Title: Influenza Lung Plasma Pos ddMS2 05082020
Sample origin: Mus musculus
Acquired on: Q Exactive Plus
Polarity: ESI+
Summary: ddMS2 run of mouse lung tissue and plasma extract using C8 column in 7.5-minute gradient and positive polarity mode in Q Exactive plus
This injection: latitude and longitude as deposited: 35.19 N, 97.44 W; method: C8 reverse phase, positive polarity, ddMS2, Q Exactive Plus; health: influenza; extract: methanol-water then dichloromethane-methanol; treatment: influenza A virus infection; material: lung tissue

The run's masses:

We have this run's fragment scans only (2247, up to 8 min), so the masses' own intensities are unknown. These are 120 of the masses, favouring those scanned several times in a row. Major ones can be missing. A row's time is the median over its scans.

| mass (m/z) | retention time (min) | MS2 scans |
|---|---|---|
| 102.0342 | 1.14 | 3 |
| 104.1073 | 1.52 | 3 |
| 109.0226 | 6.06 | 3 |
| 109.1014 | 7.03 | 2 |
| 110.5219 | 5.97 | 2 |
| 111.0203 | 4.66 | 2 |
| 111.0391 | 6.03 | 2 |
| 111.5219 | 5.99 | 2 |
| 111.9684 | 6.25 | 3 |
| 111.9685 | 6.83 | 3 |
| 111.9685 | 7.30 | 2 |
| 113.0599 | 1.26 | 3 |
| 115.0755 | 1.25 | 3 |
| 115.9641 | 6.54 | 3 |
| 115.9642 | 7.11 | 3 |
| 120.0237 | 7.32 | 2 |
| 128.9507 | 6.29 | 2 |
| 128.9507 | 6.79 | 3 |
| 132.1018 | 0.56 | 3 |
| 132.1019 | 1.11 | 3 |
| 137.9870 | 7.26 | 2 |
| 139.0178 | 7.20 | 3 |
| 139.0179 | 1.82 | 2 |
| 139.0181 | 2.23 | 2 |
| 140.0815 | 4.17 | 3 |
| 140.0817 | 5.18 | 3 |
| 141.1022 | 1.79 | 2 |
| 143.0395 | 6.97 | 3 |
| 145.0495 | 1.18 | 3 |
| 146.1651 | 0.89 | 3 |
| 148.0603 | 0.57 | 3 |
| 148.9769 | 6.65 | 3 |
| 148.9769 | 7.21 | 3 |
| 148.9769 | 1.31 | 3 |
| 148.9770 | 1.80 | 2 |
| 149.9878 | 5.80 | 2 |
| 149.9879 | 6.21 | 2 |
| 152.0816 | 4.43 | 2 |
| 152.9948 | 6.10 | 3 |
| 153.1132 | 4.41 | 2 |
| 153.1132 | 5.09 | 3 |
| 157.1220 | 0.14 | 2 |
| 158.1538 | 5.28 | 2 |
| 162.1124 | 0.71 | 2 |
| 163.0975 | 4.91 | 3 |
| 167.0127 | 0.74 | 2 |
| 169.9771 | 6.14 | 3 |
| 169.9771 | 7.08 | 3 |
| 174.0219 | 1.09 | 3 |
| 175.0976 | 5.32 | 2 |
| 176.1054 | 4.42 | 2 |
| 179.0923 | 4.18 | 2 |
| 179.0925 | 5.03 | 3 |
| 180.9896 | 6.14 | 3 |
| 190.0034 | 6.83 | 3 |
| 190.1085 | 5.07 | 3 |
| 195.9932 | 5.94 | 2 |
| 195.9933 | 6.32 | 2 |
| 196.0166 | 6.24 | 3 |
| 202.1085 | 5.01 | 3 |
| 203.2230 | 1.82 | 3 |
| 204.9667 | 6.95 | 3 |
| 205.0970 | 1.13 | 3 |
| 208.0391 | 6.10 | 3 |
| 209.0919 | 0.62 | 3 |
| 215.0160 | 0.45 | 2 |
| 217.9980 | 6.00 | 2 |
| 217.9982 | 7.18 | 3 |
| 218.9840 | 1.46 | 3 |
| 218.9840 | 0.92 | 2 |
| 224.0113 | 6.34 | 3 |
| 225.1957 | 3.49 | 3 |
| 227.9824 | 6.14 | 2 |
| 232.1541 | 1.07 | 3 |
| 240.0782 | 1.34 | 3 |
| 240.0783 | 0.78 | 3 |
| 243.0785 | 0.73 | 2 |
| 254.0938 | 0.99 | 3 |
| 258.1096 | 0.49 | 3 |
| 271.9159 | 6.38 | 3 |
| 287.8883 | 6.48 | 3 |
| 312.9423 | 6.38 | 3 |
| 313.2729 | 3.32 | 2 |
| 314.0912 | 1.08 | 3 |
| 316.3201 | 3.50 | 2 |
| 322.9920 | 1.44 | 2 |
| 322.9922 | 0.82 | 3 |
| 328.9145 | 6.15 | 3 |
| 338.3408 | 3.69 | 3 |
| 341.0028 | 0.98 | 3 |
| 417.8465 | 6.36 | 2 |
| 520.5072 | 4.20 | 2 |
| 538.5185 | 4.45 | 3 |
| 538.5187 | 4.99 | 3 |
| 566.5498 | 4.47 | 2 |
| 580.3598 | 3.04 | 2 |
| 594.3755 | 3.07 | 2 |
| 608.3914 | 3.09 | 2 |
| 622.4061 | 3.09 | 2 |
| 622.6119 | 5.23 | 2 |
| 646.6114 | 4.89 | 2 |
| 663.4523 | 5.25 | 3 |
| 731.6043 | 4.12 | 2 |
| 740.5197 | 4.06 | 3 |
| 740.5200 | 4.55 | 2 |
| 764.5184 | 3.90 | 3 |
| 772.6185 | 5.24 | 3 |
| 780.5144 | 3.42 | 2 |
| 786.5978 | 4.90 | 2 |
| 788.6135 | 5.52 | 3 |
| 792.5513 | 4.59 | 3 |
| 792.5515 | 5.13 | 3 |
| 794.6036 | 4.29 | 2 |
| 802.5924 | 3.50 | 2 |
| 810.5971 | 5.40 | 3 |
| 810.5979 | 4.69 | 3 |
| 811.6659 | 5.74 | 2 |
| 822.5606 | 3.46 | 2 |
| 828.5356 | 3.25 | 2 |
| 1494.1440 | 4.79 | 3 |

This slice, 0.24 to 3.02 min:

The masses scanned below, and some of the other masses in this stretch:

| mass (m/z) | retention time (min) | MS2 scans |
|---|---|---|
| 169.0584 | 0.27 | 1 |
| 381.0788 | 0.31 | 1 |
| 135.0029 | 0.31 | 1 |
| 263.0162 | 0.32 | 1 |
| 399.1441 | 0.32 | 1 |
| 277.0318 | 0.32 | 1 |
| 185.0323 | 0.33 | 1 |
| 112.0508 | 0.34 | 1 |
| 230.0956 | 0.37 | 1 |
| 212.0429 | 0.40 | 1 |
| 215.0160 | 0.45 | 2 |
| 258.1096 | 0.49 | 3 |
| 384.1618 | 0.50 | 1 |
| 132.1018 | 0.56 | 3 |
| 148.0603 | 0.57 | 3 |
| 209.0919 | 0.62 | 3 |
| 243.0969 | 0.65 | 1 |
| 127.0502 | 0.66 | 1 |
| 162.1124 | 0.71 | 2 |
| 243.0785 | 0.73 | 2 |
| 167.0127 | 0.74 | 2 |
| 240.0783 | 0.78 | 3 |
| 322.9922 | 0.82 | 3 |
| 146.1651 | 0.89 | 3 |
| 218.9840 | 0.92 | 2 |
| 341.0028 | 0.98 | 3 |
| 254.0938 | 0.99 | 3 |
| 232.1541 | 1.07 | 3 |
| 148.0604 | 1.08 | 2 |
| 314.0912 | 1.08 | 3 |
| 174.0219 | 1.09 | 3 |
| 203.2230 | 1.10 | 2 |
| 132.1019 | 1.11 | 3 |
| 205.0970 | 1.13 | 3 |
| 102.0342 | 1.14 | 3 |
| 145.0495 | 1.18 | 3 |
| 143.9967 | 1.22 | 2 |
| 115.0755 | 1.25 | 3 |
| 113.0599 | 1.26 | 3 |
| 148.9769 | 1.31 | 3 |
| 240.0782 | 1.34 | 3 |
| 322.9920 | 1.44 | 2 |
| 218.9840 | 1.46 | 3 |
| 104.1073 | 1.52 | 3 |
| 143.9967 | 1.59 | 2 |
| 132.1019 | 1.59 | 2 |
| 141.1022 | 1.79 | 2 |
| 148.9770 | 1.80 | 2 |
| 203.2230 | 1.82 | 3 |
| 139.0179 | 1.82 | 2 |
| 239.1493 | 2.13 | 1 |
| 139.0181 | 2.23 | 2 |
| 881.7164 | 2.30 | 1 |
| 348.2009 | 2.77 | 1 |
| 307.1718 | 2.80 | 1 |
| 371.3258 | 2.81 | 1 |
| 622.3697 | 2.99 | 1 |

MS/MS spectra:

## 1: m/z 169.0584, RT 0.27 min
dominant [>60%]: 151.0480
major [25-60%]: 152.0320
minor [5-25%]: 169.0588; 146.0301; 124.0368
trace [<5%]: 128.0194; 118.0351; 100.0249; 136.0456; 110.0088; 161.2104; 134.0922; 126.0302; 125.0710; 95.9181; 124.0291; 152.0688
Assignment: C5H10N2O3, seen as [M+Na]+; assigned to Glutamine, NC(=O)CCC(N)C(=O)O. Confidence 0.92. Class: Carboxylic acids and derivatives.
Assigned peaks: 124.0368 = C4H7NNaO2+ loss of CH3NO | 151.0480 = C5H8N2NaO2+ loss of H2O | 152.0320 = C5H7NNaO3+ loss of NH3 | 169.0588 = precursor
Chance of each structure for C5H10N2O3 [M+Na]+: 0.92 Glutamine, NC(=O)CCC(N)C(=O)O | 0.08 not listed

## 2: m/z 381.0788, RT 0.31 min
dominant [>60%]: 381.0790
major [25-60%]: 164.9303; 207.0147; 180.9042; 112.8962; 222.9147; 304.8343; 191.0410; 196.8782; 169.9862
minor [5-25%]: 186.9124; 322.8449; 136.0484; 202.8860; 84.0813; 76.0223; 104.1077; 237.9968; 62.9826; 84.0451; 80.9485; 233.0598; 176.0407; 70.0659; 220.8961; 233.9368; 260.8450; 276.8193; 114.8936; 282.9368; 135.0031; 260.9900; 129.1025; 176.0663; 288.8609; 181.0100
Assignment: Reads as inorganic or metal-containing ion. Confidence 0.80.

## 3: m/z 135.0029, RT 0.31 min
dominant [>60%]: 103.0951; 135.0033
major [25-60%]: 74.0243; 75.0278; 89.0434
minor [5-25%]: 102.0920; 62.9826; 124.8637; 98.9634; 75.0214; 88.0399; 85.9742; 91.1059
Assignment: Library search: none. No formula scored well.

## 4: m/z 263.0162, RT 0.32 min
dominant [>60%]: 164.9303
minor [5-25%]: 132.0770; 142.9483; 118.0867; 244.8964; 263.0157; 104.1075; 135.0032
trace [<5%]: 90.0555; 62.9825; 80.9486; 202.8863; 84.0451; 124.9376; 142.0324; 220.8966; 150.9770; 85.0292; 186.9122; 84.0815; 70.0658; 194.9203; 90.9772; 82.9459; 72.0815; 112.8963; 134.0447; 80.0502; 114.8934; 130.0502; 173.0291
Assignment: Reads as inorganic or metal-containing ion. This scan alone may not settle the call. Confidence 0.78.

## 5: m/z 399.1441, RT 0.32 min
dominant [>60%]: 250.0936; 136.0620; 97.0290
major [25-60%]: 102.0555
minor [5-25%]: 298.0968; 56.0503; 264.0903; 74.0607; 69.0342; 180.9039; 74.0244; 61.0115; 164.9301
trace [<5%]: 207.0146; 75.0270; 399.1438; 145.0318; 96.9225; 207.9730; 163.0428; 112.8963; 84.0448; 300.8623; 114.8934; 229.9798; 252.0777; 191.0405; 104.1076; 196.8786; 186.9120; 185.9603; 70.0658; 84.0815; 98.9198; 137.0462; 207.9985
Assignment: [M]+, C15H23N6O5S, C[S+](CCC(N)C(=O)O)CC1OC(n2cnc3c(N)ncnc32)C(O)C1O, S-adenosyl-L-methionine [level 2]. (Nucleosides, nucleotides, and analogues / 5-deoxyribonucleosides).
Assigned peaks: 56.0503 = C3H6N+ | 61.0115 = C2H5S+ | 69.0342 = C4H5O+ | 74.0244 = C2H4NO2+ | 74.0607 = C3H8NO+ | 75.0270 = C3H7S+ | 84.0448 = C4H6NO+ | 97.0290 = C5H5O2+ | 102.0555 = C4H8NO2+ | 137.0462 = C5H5N4O+ | 145.0318 = C6H9O2S+ | 163.0428 = C6H11O3S+ | 250.0936 = C10H12N5O3+ | 298.0968 = C11H16N5O3S+ | 399.1438 = precursor

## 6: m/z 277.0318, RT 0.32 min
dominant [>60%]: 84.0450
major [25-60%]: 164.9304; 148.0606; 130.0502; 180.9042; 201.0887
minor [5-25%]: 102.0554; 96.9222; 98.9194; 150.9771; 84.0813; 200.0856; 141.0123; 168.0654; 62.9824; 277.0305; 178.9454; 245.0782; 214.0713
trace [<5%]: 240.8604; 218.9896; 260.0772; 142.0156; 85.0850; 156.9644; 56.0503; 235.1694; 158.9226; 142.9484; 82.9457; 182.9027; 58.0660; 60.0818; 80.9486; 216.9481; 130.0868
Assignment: Reads as inorganic or metal-containing ion. Confidence 0.80.

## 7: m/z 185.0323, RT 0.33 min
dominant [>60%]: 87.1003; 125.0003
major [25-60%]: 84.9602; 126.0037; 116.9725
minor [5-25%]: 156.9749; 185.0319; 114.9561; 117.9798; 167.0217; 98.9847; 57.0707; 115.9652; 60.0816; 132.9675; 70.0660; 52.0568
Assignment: Elutes with scan 1, and the two masses fit one molecule, C5H10N2O3, as [M+Na]+ there and [M+K]+ here. So this ion is probably C5H10KN2O3+.

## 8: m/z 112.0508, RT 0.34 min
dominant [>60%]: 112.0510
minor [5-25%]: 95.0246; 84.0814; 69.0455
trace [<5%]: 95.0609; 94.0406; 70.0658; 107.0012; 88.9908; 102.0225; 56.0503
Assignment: [M+H]+ of C4H5N3O, probably Cytosine, N=c1ccnc(O)[nH]1. Confidence 0.76. Class: Diazines.
Assigned peaks: 56.0503 = C3H6N+ loss of CN2O | 69.0455 = C3H5N2+ loss of HNCO | 94.0406 = C4H4N3+ loss of H2O | 95.0246 = C4H3N2O+ loss of NH3 | 112.0510 = precursor
Chance of each structure for C4H5N3O [M+H]+: 0.76 Cytosine, N=c1ccnc(O)[nH]1 | 0.24 not listed

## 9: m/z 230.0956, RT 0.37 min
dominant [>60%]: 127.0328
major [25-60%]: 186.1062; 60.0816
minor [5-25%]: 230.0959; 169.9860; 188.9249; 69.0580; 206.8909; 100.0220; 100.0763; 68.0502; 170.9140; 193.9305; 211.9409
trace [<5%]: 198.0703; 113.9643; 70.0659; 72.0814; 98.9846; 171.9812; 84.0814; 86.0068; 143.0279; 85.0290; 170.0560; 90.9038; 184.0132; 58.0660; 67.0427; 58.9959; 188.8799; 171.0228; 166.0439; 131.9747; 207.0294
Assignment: C9H15N3O2S, [M+H]+: Ergothioneine or an isomer (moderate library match). C[N+](C)(C)C(Cc1c[nH]c(=S)[nH]1)C(=O)[O-]. (Organic acids and derivatives / Carboxylic acids and derivatives).
Assigned peaks: 60.0816 = C3H10N+ | 68.0502 = C4H6N+ | 86.0068 = C3H4NS+ | 100.0220 = C4H6NS+ | 127.0328 = C5H7N2S+ | 143.0279 = C5H7N2OS+ loss of C4H9NO | 171.0228 = C6H7N2O2S+ loss of C3H9N | 186.1062 = C8H16N3S+ loss of CO2 | 230.0959 = precursor

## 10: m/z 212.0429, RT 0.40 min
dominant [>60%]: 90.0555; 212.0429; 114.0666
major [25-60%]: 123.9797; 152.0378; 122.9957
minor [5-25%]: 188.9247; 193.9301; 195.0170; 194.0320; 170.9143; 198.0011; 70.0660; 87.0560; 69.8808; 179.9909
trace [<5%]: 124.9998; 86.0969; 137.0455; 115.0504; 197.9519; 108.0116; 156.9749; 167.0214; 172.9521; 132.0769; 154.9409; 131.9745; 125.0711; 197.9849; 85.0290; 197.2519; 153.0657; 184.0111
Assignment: Level 3: C4H10N3O5P | [M+H]+ | Phosphocreatine or isomer | CN(CC(=O)O)C(=N)NP(=O)(O)O. Compound class: Organic acids and derivatives > Carboxylic acids and derivatives.
Assigned peaks: 87.0560 = C3H7N2O+ | 90.0555 = C3H8NO2+ | 114.0666 = C4H8N3O+ loss of H3PO4 | 115.0504 = C4H7N2O2+ loss of H4NO3P | 123.9797 = CH3NO4P+ loss of C3H8N2O | 132.0769 = C4H10N3O2+ loss of HPO3 | 167.0214 = C3H8N2O4P+ loss of CH3NO | 195.0170 = C4H8N2O5P+ loss of NH3 | 212.0429 = precursor

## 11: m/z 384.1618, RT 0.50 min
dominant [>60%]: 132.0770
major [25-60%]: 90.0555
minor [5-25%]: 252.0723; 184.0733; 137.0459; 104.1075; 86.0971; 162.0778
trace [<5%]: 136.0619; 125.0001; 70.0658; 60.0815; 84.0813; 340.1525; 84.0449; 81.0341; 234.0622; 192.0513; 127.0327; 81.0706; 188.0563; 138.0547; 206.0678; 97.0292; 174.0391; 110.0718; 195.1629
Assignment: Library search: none. No formula scored well. Low-mass fragments fit 104.1075 C5H14NO+, 90.0555 C3H8NO2+, 86.0971 C5H12N+.

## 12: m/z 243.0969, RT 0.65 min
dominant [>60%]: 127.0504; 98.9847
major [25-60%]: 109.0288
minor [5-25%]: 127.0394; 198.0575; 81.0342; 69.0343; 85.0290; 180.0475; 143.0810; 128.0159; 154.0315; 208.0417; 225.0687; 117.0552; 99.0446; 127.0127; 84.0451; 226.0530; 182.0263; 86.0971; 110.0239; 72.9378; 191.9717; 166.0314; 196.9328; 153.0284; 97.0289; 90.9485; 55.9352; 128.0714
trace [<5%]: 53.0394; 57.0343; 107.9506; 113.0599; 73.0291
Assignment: The ion is C10H15N2O5+. Confidence 0.97.
Assigned peaks: 53.0394 = C4H5+ | 57.0343 = C3H5O+ | 69.0343 = C4H5O+ | 73.0291 = C3H5O2+ | 81.0342 = C5H5O+ | 84.0451 = C4H6NO+ | 85.0290 = C4H5O2+ | 86.0971 = C5H12N+ | 97.0289 = C5H5O2+ | 99.0446 = C5H7O2+ | 109.0288 = C6H5O2+ | 110.0239 = C5H4NO2+ | 113.0599 = C6H9O2+ | 117.0552 = C5H9O3+ | 127.0394 = C6H7O3+ | 127.0504 = C5H7N2O2+ | 128.0714 = C6H10NO2+
Chance of each structure for C10H14N2O5 [M+H]+: 0.38 Thymidine, Cc1cn(C2CC(O)C(CO)O2)c(=O)[nH]c1=O | 0.62 not listed

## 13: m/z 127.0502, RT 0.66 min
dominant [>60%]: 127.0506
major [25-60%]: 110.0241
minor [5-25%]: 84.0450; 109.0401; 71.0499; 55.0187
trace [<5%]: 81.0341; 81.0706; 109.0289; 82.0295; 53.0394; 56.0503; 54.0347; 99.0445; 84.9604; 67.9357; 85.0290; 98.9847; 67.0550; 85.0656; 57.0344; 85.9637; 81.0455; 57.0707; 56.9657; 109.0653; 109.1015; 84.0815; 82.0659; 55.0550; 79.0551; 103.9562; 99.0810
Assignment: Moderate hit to Thymine, Cc1cnc(O)nc1O; C5H6N2O2 as [M+H]+. The formula is firmer than the structure. Compound class: Diazines.
Assigned peaks: 54.0347 = C3H4N+ loss of C2H3NO2 | 56.0503 = C3H6N+ loss of C2HNO2 | 81.0455 = C4H5N2+ loss of CH2O2 | 82.0295 = C4H4NO+ loss of CH3NO | 84.0450 = C4H6NO+ loss of HNCO | 109.0401 = C5H5N2O+ loss of H2O | 110.0241 = C5H4NO2+ loss of NH3 | 127.0506 = precursor

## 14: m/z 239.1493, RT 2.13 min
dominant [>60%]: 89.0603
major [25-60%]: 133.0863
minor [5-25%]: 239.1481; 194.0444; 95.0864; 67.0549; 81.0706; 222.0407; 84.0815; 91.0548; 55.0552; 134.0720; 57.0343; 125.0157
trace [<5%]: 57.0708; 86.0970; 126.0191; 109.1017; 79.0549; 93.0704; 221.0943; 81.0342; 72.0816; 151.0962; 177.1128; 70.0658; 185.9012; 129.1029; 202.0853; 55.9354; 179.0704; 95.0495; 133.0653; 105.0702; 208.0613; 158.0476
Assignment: [M+H]+ of C10H22O6; best candidate, uncertain: pentaethylene glycol, OCCOCCOCCOCCOCCO. This scan alone may not settle the call. Confidence 0.56.
Assigned peaks: 55.0552 = C4H7+ | 57.0343 = C3H5O+ | 57.0708 = C4H9+ | 67.0549 = C5H7+ | 79.0549 = C6H7+ | 81.0342 = C5H5O+ | 81.0706 = C6H9+ | 89.0603 = C4H9O2+ | 91.0548 = C7H7+ | 93.0704 = C7H9+ | 95.0864 = C7H11+ | 109.1017 = C8H13+ | 133.0863 = C6H13O3+ | 239.1481 = precursor
Chance of each structure for C10H22O6 [M+H]+: 0.56 pentaethylene glycol, OCCOCCOCCOCCOCCO | 0.44 not listed

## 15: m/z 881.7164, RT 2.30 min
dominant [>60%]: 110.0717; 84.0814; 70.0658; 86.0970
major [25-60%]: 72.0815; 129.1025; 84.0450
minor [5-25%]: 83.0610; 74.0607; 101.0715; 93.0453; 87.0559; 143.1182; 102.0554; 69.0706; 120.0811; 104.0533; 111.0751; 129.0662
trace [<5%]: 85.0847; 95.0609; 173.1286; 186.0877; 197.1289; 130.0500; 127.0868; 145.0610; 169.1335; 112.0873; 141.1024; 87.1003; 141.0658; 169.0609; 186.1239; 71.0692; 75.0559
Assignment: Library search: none. No formula scored well. Low-mass fragments fit 129.0662 C5H9N2O2+, 120.0811 C8H10N+, 110.0717 C5H8N3+, 102.0554 C4H8NO2+, 101.0715 C4H9N2O+, 93.0453 C5H5N2+, 87.0559 C3H7N2O+, 86.0970 C5H12N+, 84.0814 C5H10N+, 84.0450 C4H6NO+, 83.0610 C4H7N2+, 74.0607 C3H8NO+, 72.0815 C4H10N+, 70.0658 C4H8N+, 69.0706 C5H9+.

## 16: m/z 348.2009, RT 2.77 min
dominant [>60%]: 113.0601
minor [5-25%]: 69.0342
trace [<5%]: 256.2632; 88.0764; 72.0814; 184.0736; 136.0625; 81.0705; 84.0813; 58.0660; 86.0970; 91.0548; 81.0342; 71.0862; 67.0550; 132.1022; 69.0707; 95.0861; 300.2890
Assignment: Ion C16H30NO7+, likely [M+NH4]+ of C16H26O7; structure open. Confidence 0.71.
Assigned peaks: 69.0342 = C4H5O+ | 113.0601 = C6H9O2+
Chance of each structure for C16H26O7 [M+NH4]+: 0.48 Tetraethylene glycol dimethacrylate, C=C(C)C(=O)OCCOCCOCCOCCOC(=O)C(=C)C | 0.04 C=C(C)C(=O)OCCOC(=O)C(C)CC(CC)C(=O)OCCO | 0.48 not listed

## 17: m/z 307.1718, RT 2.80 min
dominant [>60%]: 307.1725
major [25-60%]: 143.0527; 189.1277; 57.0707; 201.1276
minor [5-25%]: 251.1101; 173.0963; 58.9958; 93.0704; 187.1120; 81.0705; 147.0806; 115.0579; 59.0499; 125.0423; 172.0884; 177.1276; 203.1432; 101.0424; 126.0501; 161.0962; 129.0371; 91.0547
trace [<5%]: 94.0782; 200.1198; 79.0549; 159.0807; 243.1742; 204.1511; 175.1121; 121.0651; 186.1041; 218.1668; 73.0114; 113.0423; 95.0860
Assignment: Precursor ion composition C18H27O2S+; no structure assigned.
Assigned peaks: 57.0707 = C4H9+ | 58.9958 = C2H3S+ | 59.0499 = C3H7O+ | 73.0114 = C3H5S+ | 79.0549 = C6H7+ | 81.0705 = C6H9+ | 91.0547 = C7H7+ | 93.0704 = C7H9+ | 95.0860 = C7H11+ | 101.0424 = C5H9S+ | 113.0423 = C6H9S+ | 115.0579 = C6H11S+ | 121.0651 = C8H9O+ | 125.0423 = C7H9S+ | 129.0371 = C6H9OS+ | 143.0527 = C7H11OS+ | 147.0806 = C10H11O+ | 159.0807 = C11H11O+ | 161.0962 = C11H13O+ | 172.0884 = C12H12O+• | 173.0963 = C12H13O+ | 175.1121 = C12H15O+ | 177.1276 = C12H17O+ | 187.1120 = C13H15O+ | 189.1277 = C13H17O+ | 200.1198 = C14H16O+• | 201.1276 = C14H17O+ | 203.1432 = C14H19O+ | 251.1101 = C14H19O2S+ loss of C4H8 | 307.1725 = precursor

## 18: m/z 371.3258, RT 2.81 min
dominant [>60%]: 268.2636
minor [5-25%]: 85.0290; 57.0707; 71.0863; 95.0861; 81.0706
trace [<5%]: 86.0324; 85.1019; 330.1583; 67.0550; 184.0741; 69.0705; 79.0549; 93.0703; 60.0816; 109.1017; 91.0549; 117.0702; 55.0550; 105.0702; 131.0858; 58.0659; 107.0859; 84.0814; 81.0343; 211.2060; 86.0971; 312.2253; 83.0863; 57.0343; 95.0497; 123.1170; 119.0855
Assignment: Formula C21H43N2O3, ion [M]+. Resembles Myristamidopropyl betaine (C(=O)(O)C[N+](C)(C)CCCNC(=O)CCCCCCCCCCCCC) but not peak for peak; possibly an isomer. Chain isomers are possible.
Assigned peaks: 55.0550 = C4H7+ | 57.0707 = C4H9+ | 67.0550 = C5H7+ | 69.0705 = C5H9+ | 71.0863 = C5H11+ | 81.0706 = C6H9+ | 83.0863 = C6H11+ | 85.1019 = C6H13+ | 95.0861 = C7H11+ | 109.1017 = C8H13+ | 123.1170 = C9H15+ | 268.2636 = C17H34NO+

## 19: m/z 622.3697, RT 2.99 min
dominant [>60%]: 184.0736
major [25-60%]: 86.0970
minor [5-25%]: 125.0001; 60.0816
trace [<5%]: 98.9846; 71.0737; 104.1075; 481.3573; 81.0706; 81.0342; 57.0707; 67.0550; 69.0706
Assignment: The ion is C30H57NO10P+. Confidence 0.97. Class: Glycerophospholipids.
Assigned peaks: 60.0816 = C3H10N+ | 86.0970 = C5H12N+ | 125.0001 = C2H6O4P+ | 184.0736 = C5H15NO4P+

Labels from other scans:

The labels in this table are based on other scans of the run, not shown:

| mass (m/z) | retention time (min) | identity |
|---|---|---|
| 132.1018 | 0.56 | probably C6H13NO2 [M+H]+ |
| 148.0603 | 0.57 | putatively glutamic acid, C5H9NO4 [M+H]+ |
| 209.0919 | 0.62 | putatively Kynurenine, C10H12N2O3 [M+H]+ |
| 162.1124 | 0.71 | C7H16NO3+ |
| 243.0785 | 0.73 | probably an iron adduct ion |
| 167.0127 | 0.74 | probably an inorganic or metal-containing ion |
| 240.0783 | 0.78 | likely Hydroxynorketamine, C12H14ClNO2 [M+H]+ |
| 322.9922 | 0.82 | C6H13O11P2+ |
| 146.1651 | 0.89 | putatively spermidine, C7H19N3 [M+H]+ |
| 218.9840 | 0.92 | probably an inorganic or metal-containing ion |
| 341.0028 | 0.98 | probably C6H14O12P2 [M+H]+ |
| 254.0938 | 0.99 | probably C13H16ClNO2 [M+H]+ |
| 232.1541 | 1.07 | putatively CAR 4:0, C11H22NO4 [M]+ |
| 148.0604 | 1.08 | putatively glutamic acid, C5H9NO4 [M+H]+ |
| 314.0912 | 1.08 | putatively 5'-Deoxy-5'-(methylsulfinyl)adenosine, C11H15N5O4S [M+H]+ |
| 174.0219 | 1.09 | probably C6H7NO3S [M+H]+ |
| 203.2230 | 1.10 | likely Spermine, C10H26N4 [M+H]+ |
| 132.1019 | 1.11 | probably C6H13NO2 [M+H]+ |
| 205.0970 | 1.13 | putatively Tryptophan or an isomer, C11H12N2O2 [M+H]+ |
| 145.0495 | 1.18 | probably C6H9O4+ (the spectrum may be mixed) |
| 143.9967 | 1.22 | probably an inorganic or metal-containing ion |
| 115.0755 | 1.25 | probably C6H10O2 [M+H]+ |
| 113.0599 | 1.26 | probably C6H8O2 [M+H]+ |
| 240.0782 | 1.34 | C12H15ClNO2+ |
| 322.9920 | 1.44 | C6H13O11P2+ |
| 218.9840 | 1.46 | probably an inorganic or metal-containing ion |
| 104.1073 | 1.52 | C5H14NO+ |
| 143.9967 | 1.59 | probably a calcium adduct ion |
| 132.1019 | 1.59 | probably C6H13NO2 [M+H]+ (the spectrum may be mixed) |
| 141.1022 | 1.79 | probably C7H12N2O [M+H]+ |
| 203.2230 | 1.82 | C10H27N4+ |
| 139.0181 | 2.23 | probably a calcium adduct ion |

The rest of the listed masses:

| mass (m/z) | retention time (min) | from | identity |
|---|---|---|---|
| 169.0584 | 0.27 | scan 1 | Glutamine, C5H10N2O3 [M+Na]+ |
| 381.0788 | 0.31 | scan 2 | probably an inorganic or metal-containing ion |
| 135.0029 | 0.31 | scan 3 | unassigned |
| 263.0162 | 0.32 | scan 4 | probably an inorganic or metal-containing ion |
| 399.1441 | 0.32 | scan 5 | putatively S-adenosyl-L-methionine, C15H23N6O5S [M]+ |
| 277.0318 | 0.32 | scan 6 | probably an inorganic or metal-containing ion |
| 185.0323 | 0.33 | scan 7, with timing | probably [M+K]+ of the molecule that gives 169.0584 (Glutamine) |
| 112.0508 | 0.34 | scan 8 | likely Cytosine, C4H5N3O [M+H]+ |
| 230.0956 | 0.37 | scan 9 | tentatively Ergothioneine or an isomer, C9H15N3O2S [M+H]+ |
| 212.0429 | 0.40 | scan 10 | tentatively Phosphocreatine or an isomer, C4H10N3O5P [M+H]+ |
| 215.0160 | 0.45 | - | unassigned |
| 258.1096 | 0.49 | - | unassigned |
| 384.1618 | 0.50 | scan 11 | unassigned |
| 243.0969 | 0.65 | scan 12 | C10H15N2O5+ |
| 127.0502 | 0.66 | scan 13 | tentatively Thymine or an isomer, C5H6N2O2 [M+H]+ |
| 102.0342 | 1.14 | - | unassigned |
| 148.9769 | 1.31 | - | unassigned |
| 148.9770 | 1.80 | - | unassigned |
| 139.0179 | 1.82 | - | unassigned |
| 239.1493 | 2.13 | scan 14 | tentatively pentaethylene glycol, C10H22O6 [M+H]+, usually a lab contaminant |
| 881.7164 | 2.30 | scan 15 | unassigned |
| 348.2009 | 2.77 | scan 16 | probably C16H26O7 [M+NH4]+ |
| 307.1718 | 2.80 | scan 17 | C18H27O2S+ |
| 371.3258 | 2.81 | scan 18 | tentatively Myristamidopropyl betaine or an isomer, C21H43N2O3 [M]+, usually a lab contaminant |
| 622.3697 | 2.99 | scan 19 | C30H57NO10P+ |

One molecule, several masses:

- At 0.27 min, 2 masses probably come from one molecule, Glutamine (C5H10N2O3): 169.0584 [M+Na]+ and 185.0323 [M+K]+.